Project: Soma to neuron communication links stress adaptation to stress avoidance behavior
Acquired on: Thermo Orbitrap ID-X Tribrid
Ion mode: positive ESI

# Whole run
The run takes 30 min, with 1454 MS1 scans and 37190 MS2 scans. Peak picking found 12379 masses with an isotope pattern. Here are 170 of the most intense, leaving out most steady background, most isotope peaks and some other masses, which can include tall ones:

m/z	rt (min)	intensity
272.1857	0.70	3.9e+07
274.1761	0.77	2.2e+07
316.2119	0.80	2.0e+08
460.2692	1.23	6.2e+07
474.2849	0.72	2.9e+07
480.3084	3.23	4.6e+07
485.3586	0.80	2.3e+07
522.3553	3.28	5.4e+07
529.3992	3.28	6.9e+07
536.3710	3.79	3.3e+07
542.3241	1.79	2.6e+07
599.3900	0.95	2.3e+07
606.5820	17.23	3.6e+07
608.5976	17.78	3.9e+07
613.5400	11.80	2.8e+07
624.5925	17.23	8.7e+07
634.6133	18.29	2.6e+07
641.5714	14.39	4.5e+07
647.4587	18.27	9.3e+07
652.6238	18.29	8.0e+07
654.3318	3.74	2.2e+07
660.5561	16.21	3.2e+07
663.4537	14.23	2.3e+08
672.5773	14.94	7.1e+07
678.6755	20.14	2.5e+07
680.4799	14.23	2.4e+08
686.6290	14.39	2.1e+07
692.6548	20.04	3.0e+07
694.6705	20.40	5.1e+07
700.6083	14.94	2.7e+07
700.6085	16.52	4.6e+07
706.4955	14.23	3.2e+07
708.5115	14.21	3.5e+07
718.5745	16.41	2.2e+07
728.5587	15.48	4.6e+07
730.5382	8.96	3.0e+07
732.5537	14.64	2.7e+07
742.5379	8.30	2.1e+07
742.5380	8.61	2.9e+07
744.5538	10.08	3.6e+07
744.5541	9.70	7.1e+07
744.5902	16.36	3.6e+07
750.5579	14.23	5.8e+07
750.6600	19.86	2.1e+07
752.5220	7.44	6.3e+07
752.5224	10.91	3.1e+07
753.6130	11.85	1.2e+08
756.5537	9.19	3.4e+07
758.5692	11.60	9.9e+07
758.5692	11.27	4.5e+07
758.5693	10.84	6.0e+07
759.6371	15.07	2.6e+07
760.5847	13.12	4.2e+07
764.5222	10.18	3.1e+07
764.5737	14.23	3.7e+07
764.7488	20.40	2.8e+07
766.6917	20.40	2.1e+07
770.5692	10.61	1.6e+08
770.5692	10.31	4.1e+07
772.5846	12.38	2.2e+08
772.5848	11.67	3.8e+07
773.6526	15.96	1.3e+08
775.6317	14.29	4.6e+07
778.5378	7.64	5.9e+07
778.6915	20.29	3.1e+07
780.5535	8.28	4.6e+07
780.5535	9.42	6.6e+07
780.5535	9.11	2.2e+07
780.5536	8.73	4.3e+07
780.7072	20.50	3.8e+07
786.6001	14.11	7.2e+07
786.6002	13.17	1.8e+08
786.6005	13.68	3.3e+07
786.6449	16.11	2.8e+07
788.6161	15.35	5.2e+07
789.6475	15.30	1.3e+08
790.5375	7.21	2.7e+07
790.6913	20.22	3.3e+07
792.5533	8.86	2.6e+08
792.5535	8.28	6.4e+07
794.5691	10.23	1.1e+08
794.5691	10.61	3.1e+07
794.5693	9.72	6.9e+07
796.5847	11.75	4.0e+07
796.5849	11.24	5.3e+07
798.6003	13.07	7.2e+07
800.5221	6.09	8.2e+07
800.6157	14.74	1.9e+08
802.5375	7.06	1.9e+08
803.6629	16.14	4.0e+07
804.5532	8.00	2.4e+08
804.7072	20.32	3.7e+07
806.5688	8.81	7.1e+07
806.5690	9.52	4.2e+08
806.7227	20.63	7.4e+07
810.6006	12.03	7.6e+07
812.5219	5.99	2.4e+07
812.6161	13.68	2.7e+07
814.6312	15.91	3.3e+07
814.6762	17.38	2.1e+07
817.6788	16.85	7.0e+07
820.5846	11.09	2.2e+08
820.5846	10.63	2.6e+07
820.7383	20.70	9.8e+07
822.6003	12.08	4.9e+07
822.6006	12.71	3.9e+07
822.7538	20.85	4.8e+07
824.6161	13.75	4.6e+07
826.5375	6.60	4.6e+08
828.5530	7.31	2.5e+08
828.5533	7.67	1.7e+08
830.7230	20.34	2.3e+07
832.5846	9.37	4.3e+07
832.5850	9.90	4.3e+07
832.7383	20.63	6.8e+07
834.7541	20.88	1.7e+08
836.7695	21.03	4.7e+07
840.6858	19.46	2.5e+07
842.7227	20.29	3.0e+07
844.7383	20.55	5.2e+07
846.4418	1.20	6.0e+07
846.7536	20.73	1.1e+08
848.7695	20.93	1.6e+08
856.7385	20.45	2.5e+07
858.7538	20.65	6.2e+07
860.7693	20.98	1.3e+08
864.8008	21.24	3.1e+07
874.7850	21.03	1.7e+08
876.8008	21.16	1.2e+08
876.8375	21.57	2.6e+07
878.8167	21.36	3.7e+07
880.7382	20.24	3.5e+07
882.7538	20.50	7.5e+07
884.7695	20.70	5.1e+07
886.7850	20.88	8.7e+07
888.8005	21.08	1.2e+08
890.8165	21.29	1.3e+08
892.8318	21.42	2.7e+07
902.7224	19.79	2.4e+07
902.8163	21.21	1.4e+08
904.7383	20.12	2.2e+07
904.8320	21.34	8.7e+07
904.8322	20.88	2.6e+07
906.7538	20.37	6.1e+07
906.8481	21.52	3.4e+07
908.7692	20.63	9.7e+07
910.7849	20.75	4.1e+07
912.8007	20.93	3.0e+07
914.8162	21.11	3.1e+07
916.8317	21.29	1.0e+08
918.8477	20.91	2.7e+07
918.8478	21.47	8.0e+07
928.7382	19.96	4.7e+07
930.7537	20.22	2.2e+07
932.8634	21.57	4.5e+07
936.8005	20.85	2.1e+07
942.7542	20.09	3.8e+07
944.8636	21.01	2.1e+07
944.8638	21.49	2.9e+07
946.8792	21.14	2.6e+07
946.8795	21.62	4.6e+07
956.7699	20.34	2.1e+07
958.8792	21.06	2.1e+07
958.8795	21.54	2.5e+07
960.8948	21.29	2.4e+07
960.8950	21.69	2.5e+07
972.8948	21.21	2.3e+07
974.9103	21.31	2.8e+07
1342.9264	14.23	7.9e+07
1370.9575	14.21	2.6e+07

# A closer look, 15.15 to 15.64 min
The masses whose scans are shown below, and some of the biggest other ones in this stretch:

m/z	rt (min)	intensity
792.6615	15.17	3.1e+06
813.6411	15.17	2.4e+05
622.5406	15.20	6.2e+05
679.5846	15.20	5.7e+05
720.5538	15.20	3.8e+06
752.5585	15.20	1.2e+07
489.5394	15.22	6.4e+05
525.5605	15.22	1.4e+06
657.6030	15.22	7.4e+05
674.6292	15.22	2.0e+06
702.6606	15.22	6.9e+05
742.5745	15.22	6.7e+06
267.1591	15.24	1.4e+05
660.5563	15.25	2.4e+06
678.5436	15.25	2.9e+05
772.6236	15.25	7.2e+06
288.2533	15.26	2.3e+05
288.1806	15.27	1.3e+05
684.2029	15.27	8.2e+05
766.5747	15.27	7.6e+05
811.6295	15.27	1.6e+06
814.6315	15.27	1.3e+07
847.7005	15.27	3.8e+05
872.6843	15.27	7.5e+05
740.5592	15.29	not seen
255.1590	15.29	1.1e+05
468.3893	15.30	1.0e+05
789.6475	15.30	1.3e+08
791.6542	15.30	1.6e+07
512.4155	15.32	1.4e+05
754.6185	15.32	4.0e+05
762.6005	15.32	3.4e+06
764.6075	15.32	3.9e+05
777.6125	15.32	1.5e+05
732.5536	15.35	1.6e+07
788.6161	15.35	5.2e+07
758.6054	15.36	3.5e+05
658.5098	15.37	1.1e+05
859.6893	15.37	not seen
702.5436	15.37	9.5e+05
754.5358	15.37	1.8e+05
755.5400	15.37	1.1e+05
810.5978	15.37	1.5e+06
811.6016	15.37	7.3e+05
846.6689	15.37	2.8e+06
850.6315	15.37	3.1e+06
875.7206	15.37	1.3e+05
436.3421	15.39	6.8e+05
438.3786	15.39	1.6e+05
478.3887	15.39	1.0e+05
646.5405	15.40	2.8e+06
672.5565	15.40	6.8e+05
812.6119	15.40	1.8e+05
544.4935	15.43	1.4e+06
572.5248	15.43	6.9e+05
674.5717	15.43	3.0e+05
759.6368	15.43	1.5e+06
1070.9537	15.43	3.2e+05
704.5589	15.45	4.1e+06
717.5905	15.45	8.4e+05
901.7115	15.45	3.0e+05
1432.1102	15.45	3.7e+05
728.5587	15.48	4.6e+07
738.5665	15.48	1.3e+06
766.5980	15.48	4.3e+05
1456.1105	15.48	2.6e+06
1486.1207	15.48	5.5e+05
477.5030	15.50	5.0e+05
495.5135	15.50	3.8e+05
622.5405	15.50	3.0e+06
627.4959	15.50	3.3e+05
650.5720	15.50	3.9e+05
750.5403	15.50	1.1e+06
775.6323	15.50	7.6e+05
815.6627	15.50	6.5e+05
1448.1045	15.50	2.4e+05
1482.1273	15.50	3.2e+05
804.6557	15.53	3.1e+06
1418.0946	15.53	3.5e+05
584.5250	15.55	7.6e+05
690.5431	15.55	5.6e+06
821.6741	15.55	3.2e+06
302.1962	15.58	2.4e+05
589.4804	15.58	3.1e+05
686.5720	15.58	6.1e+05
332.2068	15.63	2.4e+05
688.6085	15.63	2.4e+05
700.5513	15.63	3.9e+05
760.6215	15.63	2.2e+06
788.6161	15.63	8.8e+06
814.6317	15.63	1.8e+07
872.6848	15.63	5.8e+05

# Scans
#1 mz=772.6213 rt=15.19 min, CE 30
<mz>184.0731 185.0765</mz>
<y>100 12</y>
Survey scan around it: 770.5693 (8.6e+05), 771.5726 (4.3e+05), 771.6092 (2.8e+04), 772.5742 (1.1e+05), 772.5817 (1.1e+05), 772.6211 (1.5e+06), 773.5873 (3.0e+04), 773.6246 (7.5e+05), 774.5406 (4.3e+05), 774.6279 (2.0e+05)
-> [M+H]+ of PC O-36:2, C44H86NO7P (rule-based lipid annotation).
Assigned peaks: 184.0731 = C5H15NO4P+

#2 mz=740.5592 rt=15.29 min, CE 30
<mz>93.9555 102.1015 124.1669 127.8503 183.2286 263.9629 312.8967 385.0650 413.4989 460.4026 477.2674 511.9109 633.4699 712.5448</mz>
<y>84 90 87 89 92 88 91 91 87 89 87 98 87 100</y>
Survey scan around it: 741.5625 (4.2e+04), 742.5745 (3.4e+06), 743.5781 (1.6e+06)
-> Ion formula probably C42H79NO7P+. Much of the strong signal is not assigned to this ion.

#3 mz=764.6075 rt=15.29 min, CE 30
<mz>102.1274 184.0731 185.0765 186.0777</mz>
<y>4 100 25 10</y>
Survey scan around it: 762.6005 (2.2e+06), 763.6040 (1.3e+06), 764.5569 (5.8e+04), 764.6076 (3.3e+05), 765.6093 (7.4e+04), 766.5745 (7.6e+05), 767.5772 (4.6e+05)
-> Likely the lipid PC 34:0 (C42H84NO8P, [M+H]+). What was isolated is the M+2 isotope of that ion. Confidence 0.77.

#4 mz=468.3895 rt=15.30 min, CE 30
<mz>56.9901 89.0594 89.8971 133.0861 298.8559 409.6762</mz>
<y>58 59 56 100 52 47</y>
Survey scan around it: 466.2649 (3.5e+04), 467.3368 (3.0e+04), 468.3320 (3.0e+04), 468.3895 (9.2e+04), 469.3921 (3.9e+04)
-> Ion formula probably C24H54NO7+. A better scan would help confirm this. Much of the strong signal is not assigned to this ion.

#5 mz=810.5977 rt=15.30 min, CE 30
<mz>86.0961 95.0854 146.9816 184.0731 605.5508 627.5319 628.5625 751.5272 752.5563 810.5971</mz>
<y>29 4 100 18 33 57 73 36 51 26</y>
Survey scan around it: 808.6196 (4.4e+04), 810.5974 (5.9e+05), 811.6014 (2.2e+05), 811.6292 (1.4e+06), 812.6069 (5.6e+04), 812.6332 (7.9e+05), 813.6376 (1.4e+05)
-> The ion is C44H86NNaO8P+. A better scan would help confirm this. Confidence 0.93.
Assigned peaks: 810.5971 = precursor; 628.5625 = C39H75NNaO3+; 605.5508 = C39H73O4+; 146.9816 = C2H5NaO4P+; 86.0961 = C5H12N+

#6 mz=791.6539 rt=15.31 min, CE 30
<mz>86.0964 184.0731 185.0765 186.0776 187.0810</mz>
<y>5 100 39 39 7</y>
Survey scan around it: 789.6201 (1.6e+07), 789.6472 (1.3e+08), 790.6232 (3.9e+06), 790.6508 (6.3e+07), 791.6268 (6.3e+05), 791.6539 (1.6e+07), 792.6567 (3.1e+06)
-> Likely the lipid PC O-36:2 (C44H86NO7P, [M+NH4]+). What was isolated is the M+2 isotope of that ion. Confidence 0.72.

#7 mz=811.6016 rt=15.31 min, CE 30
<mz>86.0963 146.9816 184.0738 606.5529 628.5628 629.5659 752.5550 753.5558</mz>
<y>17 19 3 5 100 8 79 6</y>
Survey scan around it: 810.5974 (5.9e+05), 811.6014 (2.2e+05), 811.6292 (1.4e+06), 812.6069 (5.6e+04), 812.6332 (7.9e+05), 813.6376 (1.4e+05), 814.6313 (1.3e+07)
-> Ion formula probably C46H85NO8P+. What was isolated is the M+1 isotope of that ion. The spectrum may be mixed.

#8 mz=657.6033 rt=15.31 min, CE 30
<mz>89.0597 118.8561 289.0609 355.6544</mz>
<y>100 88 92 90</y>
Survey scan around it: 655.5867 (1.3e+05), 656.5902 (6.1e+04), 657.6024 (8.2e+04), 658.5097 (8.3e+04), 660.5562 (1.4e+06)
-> Ion formula probably C40H81O6+. A better scan would help confirm this. Much of the strong signal is not assigned to this ion.

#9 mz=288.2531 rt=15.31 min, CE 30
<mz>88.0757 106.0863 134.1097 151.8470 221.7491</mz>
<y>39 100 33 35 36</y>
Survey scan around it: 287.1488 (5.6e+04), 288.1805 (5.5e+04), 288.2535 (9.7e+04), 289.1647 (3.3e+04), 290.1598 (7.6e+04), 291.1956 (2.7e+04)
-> Tentatively Lauryl diethanolamide, CCCCCCCCCCCC(=O)N(CCO)CCO or a related isomer (C16H33NO3, [M+H]+). Confidence 0.54.
Assigned peaks: 134.1097 = C10H14+•; 106.0863 = C4H12NO2+; 88.0757 = C4H10NO+
Ranked candidates for C16H33NO3 [M+H]+: Lauryl diethanolamide, CCCCCCCCCCCC(=O)N(CCO)CCO, p=0.32; none of these, p=0.68

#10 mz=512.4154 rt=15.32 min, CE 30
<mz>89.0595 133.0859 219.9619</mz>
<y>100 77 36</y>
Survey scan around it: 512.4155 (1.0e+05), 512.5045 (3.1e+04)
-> Ion formula probably C26H58NO8+. Confidence 0.62.
Assigned peaks: 133.0859 = C6H13O3+; 89.0595 = C4H9O2+
Ranked candidates for C26H54O8 [M+NH4]+: Dodecylheptaglycol, CCCCCCCCCCCCOCCOCCOCCOCCOCCOCCOCCO, p=0.26; CCCCCCOCCOCCOCCOCCOCCOCCOCCOCCCCCC, p=0.04; CCCCCCCOCCOCCOCCOCCOCCOCCOCCOCCCCC, p=0.03; none of these, p=0.67

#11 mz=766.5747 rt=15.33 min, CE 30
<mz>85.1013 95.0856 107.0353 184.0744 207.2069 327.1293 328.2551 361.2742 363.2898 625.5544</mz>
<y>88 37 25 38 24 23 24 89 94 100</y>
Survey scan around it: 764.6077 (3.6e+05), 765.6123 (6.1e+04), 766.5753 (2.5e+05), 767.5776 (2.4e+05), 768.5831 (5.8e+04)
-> Ion formula probably C44H81NO7P+. Confidence 0.89. Class: Glycerophospholipids.
Assigned peaks: 625.5544 = C42H73O3+; 363.2898 = C23H39O3+; 95.0856 = C7H11+; 85.1013 = C6H13+

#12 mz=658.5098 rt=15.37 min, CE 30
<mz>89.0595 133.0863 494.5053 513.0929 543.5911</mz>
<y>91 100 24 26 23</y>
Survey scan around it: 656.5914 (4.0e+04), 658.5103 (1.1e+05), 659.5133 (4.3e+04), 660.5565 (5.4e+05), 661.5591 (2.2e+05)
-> Likely formula C33H68O11 ([M+NH4]+, ion C33H72NO11+). Confidence 0.72.
Assigned peaks: 133.0863 = C6H13O3+; 89.0595 = C4H9O2+
Ranked candidates for C33H68O11 [M+NH4]+: C13-Alcohol-10-ethoxylate, CCCCCCCCCCCCCOCCOCCOCCOCCOCCOCCOCCOCCOCCOCCO, p=0.26; none of these, p=0.74

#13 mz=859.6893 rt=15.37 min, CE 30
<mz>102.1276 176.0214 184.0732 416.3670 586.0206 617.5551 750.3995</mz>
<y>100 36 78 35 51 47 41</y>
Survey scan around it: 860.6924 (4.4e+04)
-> Likely formula C48H92NO8P ([M+NH4]+, ion C48H96N2O8P+). Confidence 0.75.
Assigned peaks: 184.0732 = C5H15NO4P+; 102.1276 = C6H16N+

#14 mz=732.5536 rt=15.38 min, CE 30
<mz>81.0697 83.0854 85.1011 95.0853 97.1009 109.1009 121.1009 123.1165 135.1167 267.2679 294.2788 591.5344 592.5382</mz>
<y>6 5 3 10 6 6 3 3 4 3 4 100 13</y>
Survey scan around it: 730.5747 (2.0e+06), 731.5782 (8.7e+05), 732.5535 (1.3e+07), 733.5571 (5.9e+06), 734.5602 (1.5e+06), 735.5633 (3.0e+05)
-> Fragments are those of a phosphatidylethanolamine. Mass fits PE 35:1, C40H78NO8P, as [M+H]+.
Assigned peaks: 591.5344 = C38H71O4+; 109.1009 = C8H13+; 97.1009 = C7H13+; 95.0853 = C7H11+; 83.0854 = C6H11+; 81.0697 = C6H9+

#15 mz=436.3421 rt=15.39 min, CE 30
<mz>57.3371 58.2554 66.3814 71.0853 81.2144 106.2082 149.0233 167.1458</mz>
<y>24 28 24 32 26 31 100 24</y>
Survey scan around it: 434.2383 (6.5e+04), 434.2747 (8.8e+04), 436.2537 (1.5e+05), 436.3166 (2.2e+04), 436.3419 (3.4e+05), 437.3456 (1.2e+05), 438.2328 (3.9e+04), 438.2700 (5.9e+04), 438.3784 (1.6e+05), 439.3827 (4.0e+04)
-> The ion is C26H46NO4+. Much of the strong signal is not assigned to this ion.

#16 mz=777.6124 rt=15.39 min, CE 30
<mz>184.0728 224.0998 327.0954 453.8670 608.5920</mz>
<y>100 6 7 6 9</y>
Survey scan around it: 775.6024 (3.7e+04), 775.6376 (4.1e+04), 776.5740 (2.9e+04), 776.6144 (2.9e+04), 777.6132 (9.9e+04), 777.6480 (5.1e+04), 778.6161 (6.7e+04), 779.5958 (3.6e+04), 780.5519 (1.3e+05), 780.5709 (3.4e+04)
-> A weak lead: PC 34:1, C42H82NO8P, [M+NH4]+. A better scan would help confirm this. Confidence 0.67.
Assigned peaks: 327.0954 = C10H20N2O8P+; 184.0728 = C5H15NO4P+

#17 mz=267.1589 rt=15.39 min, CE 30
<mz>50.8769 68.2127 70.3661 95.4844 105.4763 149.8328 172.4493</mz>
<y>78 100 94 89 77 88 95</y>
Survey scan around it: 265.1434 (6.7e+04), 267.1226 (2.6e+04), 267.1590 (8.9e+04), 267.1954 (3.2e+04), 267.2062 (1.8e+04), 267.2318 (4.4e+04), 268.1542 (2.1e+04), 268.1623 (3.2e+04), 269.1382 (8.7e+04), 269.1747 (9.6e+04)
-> The ion is C15H23O4+. A better scan would help confirm this. Much of the strong signal is not assigned to this ion. The spectrum may be mixed.

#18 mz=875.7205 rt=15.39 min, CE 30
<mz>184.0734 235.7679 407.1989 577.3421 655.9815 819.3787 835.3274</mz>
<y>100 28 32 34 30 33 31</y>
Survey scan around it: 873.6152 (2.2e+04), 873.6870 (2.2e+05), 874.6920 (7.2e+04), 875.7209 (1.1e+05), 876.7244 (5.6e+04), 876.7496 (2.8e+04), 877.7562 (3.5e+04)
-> A weak lead: PC 41:1, C49H96NO8P, [M+NH4]+. Much of the strong signal is not assigned to this ion.

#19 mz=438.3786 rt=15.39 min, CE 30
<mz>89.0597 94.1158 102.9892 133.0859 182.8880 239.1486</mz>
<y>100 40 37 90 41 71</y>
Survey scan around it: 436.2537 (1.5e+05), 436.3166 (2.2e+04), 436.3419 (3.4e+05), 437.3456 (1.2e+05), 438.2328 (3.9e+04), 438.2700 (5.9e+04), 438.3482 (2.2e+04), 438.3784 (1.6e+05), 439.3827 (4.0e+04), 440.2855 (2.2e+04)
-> Likely formula C23H48O6 ([M+NH4]+, ion C23H52NO6+). Confidence 0.89. Class: Organooxygen compounds.
Assigned peaks: 239.1486 = C10H23O6+
Ranked candidates for C23H48O6 [M+NH4]+: 2-[2-[2-[2-(2-tridecoxyethoxy)ethoxy]ethoxy]ethoxy]ethanol, CCCCCCCCCCCCCOCCOCCOCCOCCOCCO, p=0.15; CCCCCCCCCCCC(C)OCCOCCOCCOCCOCCO (in silico), p=0.05; none of these, p=0.80

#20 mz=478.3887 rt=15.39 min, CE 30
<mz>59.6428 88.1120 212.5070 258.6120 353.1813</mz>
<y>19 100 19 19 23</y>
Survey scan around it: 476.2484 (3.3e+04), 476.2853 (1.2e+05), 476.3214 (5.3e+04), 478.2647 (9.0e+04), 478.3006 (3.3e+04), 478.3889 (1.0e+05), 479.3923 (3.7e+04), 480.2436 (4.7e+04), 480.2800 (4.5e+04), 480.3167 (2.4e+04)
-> The ion is C29H52NO4+. A better scan would help confirm this. Confidence 0.95. The spectrum may be mixed.
Assigned peaks: 88.1120 = C5H14N+

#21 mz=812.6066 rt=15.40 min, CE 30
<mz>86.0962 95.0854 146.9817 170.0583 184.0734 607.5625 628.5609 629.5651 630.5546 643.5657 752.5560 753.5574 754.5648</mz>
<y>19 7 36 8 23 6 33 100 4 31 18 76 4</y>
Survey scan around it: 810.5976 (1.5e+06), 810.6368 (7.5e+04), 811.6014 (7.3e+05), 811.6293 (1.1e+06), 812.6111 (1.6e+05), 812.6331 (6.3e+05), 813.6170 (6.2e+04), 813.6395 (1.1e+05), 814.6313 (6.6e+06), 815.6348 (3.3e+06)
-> By mass alone: 95.0854 C7H11+, 86.0962 C5H12N+. Formula: undetermined. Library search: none. The spectrum may be mixed.

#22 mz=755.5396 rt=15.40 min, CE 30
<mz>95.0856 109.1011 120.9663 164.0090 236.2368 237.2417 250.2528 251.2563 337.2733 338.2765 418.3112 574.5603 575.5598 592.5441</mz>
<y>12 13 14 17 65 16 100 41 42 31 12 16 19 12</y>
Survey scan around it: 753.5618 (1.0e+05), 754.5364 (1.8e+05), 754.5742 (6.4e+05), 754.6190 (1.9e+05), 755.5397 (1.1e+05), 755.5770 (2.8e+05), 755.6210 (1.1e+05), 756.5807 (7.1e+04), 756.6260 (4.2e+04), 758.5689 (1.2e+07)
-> By mass alone: 109.1011 C8H13+, 95.0856 C7H11+. Formula: undetermined. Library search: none. The spectrum may be mixed.

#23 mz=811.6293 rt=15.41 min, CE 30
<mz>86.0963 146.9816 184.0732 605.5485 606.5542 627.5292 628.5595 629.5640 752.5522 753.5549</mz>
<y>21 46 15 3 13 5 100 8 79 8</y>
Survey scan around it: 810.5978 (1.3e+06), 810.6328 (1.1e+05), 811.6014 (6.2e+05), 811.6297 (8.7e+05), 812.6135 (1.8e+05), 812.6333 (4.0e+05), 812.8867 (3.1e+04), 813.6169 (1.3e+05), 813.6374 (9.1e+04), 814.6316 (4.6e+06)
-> Ion formula probably C44H89N2NaO7P+.

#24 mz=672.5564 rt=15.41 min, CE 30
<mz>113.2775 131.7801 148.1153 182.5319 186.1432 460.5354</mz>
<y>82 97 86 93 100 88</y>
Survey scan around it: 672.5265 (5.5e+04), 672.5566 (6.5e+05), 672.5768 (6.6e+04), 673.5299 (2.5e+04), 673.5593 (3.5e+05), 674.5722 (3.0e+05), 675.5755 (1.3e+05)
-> The ion is C42H74NO5+. A better scan would help confirm this. Much of the strong signal is not assigned to this ion.

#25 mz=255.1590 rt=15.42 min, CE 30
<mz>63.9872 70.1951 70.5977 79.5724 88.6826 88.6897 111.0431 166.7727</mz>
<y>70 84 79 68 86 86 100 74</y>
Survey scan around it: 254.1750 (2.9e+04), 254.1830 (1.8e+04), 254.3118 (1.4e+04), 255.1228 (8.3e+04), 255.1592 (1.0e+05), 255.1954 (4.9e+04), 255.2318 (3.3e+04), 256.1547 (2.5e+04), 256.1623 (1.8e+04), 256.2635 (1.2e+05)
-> Ion formula probably C14H23O4+. A better scan would help confirm this. Much of the strong signal is not assigned to this ion. The spectrum may be mixed.

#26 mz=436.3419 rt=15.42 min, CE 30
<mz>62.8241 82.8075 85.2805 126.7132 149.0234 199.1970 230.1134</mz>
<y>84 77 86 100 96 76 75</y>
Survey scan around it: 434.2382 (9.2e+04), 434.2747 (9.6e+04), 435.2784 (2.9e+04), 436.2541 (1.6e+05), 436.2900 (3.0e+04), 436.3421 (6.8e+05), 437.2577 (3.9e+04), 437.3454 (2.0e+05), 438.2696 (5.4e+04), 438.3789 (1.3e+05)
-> The ion is C26H46NO4+. A better scan would help confirm this. Much of the strong signal is not assigned to this ion.

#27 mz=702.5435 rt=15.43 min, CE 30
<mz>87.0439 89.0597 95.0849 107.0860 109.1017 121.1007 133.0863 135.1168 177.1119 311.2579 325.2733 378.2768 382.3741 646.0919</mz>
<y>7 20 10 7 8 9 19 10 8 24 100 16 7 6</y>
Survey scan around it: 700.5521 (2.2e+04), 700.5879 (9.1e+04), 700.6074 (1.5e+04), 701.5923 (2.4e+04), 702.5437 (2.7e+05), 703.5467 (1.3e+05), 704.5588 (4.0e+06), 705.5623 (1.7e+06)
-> The ion is C39H77NO7P+. Confidence 0.97. Class: Glycerophospholipids.
Assigned peaks: 378.2768 = C19H41NO4P+; 325.2733 = C20H37O3+; 311.2579 = C19H35O3+; 135.1168 = C10H15+; 121.1007 = C9H13+; 109.1017 = C8H13+; 107.0860 = C8H11+; 95.0849 = C7H11+; 87.0439 = C4H7O2+

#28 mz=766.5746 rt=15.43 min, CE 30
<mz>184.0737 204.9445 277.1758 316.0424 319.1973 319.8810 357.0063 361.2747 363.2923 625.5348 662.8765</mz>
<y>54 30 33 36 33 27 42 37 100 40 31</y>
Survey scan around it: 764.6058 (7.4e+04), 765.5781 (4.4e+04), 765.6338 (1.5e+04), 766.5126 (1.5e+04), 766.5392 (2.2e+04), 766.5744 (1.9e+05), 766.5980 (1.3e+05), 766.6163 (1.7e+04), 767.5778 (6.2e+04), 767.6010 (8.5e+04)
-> ether phosphatidylcholine; PC O-36:5; C44H80NO7P; [M+H]+.
Assigned peaks: 363.2923 = C26H37N+•; 361.2747 = C26H35N+•; 184.0737 = C5H15NO4P+

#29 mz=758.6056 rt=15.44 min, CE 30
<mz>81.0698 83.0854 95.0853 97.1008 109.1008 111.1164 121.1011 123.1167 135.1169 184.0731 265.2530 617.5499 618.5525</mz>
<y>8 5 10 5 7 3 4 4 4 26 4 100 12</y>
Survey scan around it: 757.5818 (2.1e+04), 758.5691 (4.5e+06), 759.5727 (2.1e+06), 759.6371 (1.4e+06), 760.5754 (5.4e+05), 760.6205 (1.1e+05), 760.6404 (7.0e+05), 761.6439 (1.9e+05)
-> Likely formula C43H84NO7P ([M+H]+, ion C43H85NO7P+). A better scan would help confirm this. Confidence 0.79. The spectrum may be mixed.
Assigned peaks: 617.5499 = C40H73O4+; 265.2530 = C18H33O+; 184.0731 = C5H15NO4P+; 121.1011 = C9H13+; 109.1008 = C8H13+; 97.1008 = C7H13+; 95.0853 = C7H11+; 83.0854 = C6H11+; 81.0698 = C6H9+

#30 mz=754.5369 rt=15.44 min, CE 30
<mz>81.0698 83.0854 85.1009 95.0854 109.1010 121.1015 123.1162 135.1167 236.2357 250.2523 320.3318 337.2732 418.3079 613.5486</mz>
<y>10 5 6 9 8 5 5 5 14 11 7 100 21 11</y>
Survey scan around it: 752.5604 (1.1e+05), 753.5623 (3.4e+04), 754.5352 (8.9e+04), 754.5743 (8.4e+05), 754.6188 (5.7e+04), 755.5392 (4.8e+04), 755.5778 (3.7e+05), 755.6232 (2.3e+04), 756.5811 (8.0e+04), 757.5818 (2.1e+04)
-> Comes out with scan 14, and the two masses fit one molecule, C40H78NO8P, as [M+H]+ there and [M+Na]+ here. A weak lead: PE 35:1, C40H78NO8P, [M+Na]+. Another ion of the same compound would help confirm this. Confidence 0.64. The spectrum may be mixed.
Assigned peaks: 418.3079 = C22H45NO4P+; 337.2732 = C21H37O3+; 250.2523 = C17H32N+; 135.1167 = C10H15+; 123.1162 = C9H15+; 121.1015 = C9H13+; 109.1010 = C8H13+; 95.0854 = C7H11+; 85.1009 = C6H13+; 83.0854 = C6H11+; 81.0698 = C6H9+

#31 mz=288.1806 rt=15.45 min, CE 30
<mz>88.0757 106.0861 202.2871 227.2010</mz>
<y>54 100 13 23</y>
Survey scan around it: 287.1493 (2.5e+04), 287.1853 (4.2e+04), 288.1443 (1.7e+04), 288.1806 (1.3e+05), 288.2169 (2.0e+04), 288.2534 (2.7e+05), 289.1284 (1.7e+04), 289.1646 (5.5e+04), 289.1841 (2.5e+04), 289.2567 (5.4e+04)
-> The ion is C14H26NO5+. A better scan would help confirm this. Confidence 0.96. The spectrum may be mixed.
Assigned peaks: 106.0861 = C4H12NO2+; 88.0757 = C4H10NO+

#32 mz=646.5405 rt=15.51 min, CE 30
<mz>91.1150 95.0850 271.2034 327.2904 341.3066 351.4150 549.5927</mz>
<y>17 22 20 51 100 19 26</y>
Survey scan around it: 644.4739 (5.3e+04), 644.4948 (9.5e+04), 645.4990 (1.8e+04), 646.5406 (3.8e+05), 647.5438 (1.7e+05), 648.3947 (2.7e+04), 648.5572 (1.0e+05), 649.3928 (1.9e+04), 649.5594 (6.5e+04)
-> Ion formula probably C40H72NO5+.

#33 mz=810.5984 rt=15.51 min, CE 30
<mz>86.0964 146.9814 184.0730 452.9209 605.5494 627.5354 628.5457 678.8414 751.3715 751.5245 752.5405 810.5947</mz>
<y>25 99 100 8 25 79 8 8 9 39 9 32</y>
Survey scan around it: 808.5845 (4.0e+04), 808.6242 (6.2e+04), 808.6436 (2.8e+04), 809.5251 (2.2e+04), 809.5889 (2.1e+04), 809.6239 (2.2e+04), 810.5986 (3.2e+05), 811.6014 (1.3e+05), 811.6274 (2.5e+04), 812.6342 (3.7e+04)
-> The ion is C44H86NNaO8P+. A better scan would help confirm this. Confidence 0.93.
Assigned peaks: 810.5947 = precursor; 751.5245 = C41H77NaO8P+ loss of C3H9N; 627.5354 = C41H71O4+; 605.5494 = C39H73O4+; 146.9814 = C2H5NaO4P+; 86.0964 = C5H12N+

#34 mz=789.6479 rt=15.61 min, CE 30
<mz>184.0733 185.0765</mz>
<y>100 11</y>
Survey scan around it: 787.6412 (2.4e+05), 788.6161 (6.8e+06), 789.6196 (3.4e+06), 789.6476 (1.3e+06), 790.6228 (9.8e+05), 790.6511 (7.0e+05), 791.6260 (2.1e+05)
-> This mass peaks at the same time as that of scan 1, and together they fit one molecule, C44H86NO7P, as [M+H]+ there and [M+NH4]+ here. So this ion is probably C44H90N2O7P+.
Assigned peaks: 184.0733 = C5H15NO4P+

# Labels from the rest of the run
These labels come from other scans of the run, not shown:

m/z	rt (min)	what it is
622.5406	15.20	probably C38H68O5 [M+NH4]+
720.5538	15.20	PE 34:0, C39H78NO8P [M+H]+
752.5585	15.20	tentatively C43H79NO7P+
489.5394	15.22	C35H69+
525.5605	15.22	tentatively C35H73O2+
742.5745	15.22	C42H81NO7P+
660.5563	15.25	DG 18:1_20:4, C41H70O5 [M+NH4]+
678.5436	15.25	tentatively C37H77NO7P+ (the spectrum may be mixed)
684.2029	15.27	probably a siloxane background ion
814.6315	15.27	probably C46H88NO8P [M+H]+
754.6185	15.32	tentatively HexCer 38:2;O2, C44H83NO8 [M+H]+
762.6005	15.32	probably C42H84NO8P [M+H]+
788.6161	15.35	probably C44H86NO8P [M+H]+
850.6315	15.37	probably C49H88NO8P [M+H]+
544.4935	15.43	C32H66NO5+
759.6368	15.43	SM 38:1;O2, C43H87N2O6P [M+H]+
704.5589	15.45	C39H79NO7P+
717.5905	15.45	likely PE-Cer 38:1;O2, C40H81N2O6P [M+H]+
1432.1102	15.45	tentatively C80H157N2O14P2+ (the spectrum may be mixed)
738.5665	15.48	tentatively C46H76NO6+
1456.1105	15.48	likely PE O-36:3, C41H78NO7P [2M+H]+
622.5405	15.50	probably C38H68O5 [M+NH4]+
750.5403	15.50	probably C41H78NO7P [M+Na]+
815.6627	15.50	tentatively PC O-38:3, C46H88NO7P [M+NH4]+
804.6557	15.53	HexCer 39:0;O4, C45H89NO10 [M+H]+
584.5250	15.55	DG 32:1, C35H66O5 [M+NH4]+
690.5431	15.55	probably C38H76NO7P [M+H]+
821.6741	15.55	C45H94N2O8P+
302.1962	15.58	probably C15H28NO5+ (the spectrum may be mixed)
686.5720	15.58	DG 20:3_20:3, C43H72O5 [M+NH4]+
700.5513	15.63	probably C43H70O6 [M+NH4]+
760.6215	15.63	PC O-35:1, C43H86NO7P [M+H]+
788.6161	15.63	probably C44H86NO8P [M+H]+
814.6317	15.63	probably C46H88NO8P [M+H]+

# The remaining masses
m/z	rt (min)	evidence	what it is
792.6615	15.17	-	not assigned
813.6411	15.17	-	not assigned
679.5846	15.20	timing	probably [M+Na]+ of the molecule that gives 657.6030 (tentatively C40H80O6)
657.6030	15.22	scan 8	tentatively C40H81O6+ (the spectrum may be mixed), which with 679.5846 and 674.6292 fits [M+H]+ of C40H80O6
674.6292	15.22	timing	probably [M+NH4]+ of the molecule that gives 657.6030 (tentatively C40H80O6)
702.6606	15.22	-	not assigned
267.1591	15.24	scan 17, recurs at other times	probably C15H23O4+ (the spectrum may be mixed) (perhaps background, or a peak's tail)
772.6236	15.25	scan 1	PC O-36:2, C44H86NO7P [M+H]+
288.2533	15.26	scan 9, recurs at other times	tentatively Lauryl diethanolamide or an isomer, C16H33NO3 [M+H]+, usually a lab contaminant (perhaps background, or a peak's tail)
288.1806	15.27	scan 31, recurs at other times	probably C14H26NO5+ (the spectrum may be mixed) (perhaps background, or a peak's tail)
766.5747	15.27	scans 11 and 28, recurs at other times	PC O-36:5, C44H80NO7P [M+H]+ (perhaps background, or a peak's tail)
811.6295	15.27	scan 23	tentatively C44H89N2NaO7P+
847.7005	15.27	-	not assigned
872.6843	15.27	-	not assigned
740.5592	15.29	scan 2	tentatively C42H79NO7P+ (the spectrum may be mixed) (not in the survey scan, so doubtful)
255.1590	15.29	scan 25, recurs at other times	tentatively C14H23O4+ (the spectrum may be mixed) (perhaps background, or a peak's tail)
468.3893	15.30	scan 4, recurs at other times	tentatively C24H54NO7+ (the spectrum may be mixed) (perhaps background, or a peak's tail)
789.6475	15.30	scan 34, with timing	probably [M+NH4]+ of the molecule that gives 772.6236 (PC O-36:2)
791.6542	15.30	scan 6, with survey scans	probably an isotope peak of 789.6475
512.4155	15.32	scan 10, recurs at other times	tentatively C26H58NO8+ (perhaps background, or a peak's tail)
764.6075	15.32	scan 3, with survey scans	probably an isotope peak of 762.6005
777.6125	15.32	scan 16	tentatively PC 34:1, C42H82NO8P [M+NH4]+
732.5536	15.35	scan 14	PE 35:1, C40H78NO8P [M+H]+
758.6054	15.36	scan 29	probably C43H84NO7P [M+H]+ (the spectrum may be mixed)
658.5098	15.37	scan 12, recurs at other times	probably C33H68O11 [M+NH4]+ (perhaps background, or a peak's tail)
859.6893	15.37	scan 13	probably C48H92NO8P [M+NH4]+ (not in the survey scan, so doubtful)
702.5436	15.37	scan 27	C39H77NO7P+
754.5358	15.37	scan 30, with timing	probably [M+Na]+ of the molecule that gives 732.5536 (PE 35:1)
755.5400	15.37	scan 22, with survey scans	probably an isotope peak of 754.5358
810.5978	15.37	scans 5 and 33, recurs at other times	probably C44H86NNaO8P+ (perhaps background, or a peak's tail)
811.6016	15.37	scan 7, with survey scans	probably an isotope peak of 810.5978
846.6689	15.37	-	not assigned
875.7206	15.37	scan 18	tentatively PC 41:1, C49H96NO8P [M+NH4]+ (the spectrum may be mixed)
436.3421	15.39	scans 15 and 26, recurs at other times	probably C26H46NO4+ (the spectrum may be mixed) (perhaps background, or a peak's tail)
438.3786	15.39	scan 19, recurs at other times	probably C23H48O6 [M+NH4]+ (perhaps background, or a peak's tail)
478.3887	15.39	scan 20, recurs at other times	probably C29H52NO4+ (the spectrum may be mixed) (perhaps background, or a peak's tail)
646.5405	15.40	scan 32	tentatively C40H72NO5+
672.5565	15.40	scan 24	probably C42H74NO5+ (the spectrum may be mixed)
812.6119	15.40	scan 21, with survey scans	probably an isotope peak of 810.5978
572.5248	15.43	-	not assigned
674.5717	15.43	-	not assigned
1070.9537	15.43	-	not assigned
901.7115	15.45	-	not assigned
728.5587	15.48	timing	probably [M+H]+ of the molecule that gives 1456.1105 (likely PE O-36:3)
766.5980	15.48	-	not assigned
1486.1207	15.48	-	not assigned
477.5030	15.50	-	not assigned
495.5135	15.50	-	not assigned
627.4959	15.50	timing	probably [M+Na]+ of the molecule that gives 622.5405 (C38H68O5)
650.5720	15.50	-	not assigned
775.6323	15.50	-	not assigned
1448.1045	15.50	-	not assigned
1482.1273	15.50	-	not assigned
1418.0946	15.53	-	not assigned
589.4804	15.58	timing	probably [M+Na]+ of the molecule that gives 584.5250 (DG 32:1)
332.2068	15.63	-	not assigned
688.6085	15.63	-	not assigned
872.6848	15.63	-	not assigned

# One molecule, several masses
- At 15.22 min, 3 masses probably come from one molecule, C40H80O6: 657.6030 [M+H]+, 679.5846 [M+Na]+ and 674.6292 [M+NH4]+.
- At 15.25 min, 2 masses probably come from one molecule, PC O-36:2 (C44H86NO7P): 772.6236 [M+H]+ and 789.6475 [M+NH4]+.
- At 15.35 min, 2 masses probably come from one molecule, PE 35:1 (C40H78NO8P): 732.5536 [M+H]+ and 754.5358 [M+Na]+.
- At 15.48 min, 2 masses probably come from one molecule, likely PE O-36:3 (C41H78NO7P): 1456.1105 [2M+H]+ and 728.5587 [M+H]+.
- At 15.50 min, 2 masses probably come from one molecule, C38H68O5: 622.5405 [M+NH4]+ and 627.4959 [M+Na]+.
- At 15.55 min, 2 masses probably come from one molecule, DG 32:1 (C35H66O5): 584.5250 [M+NH4]+ and 589.4804 [M+Na]+.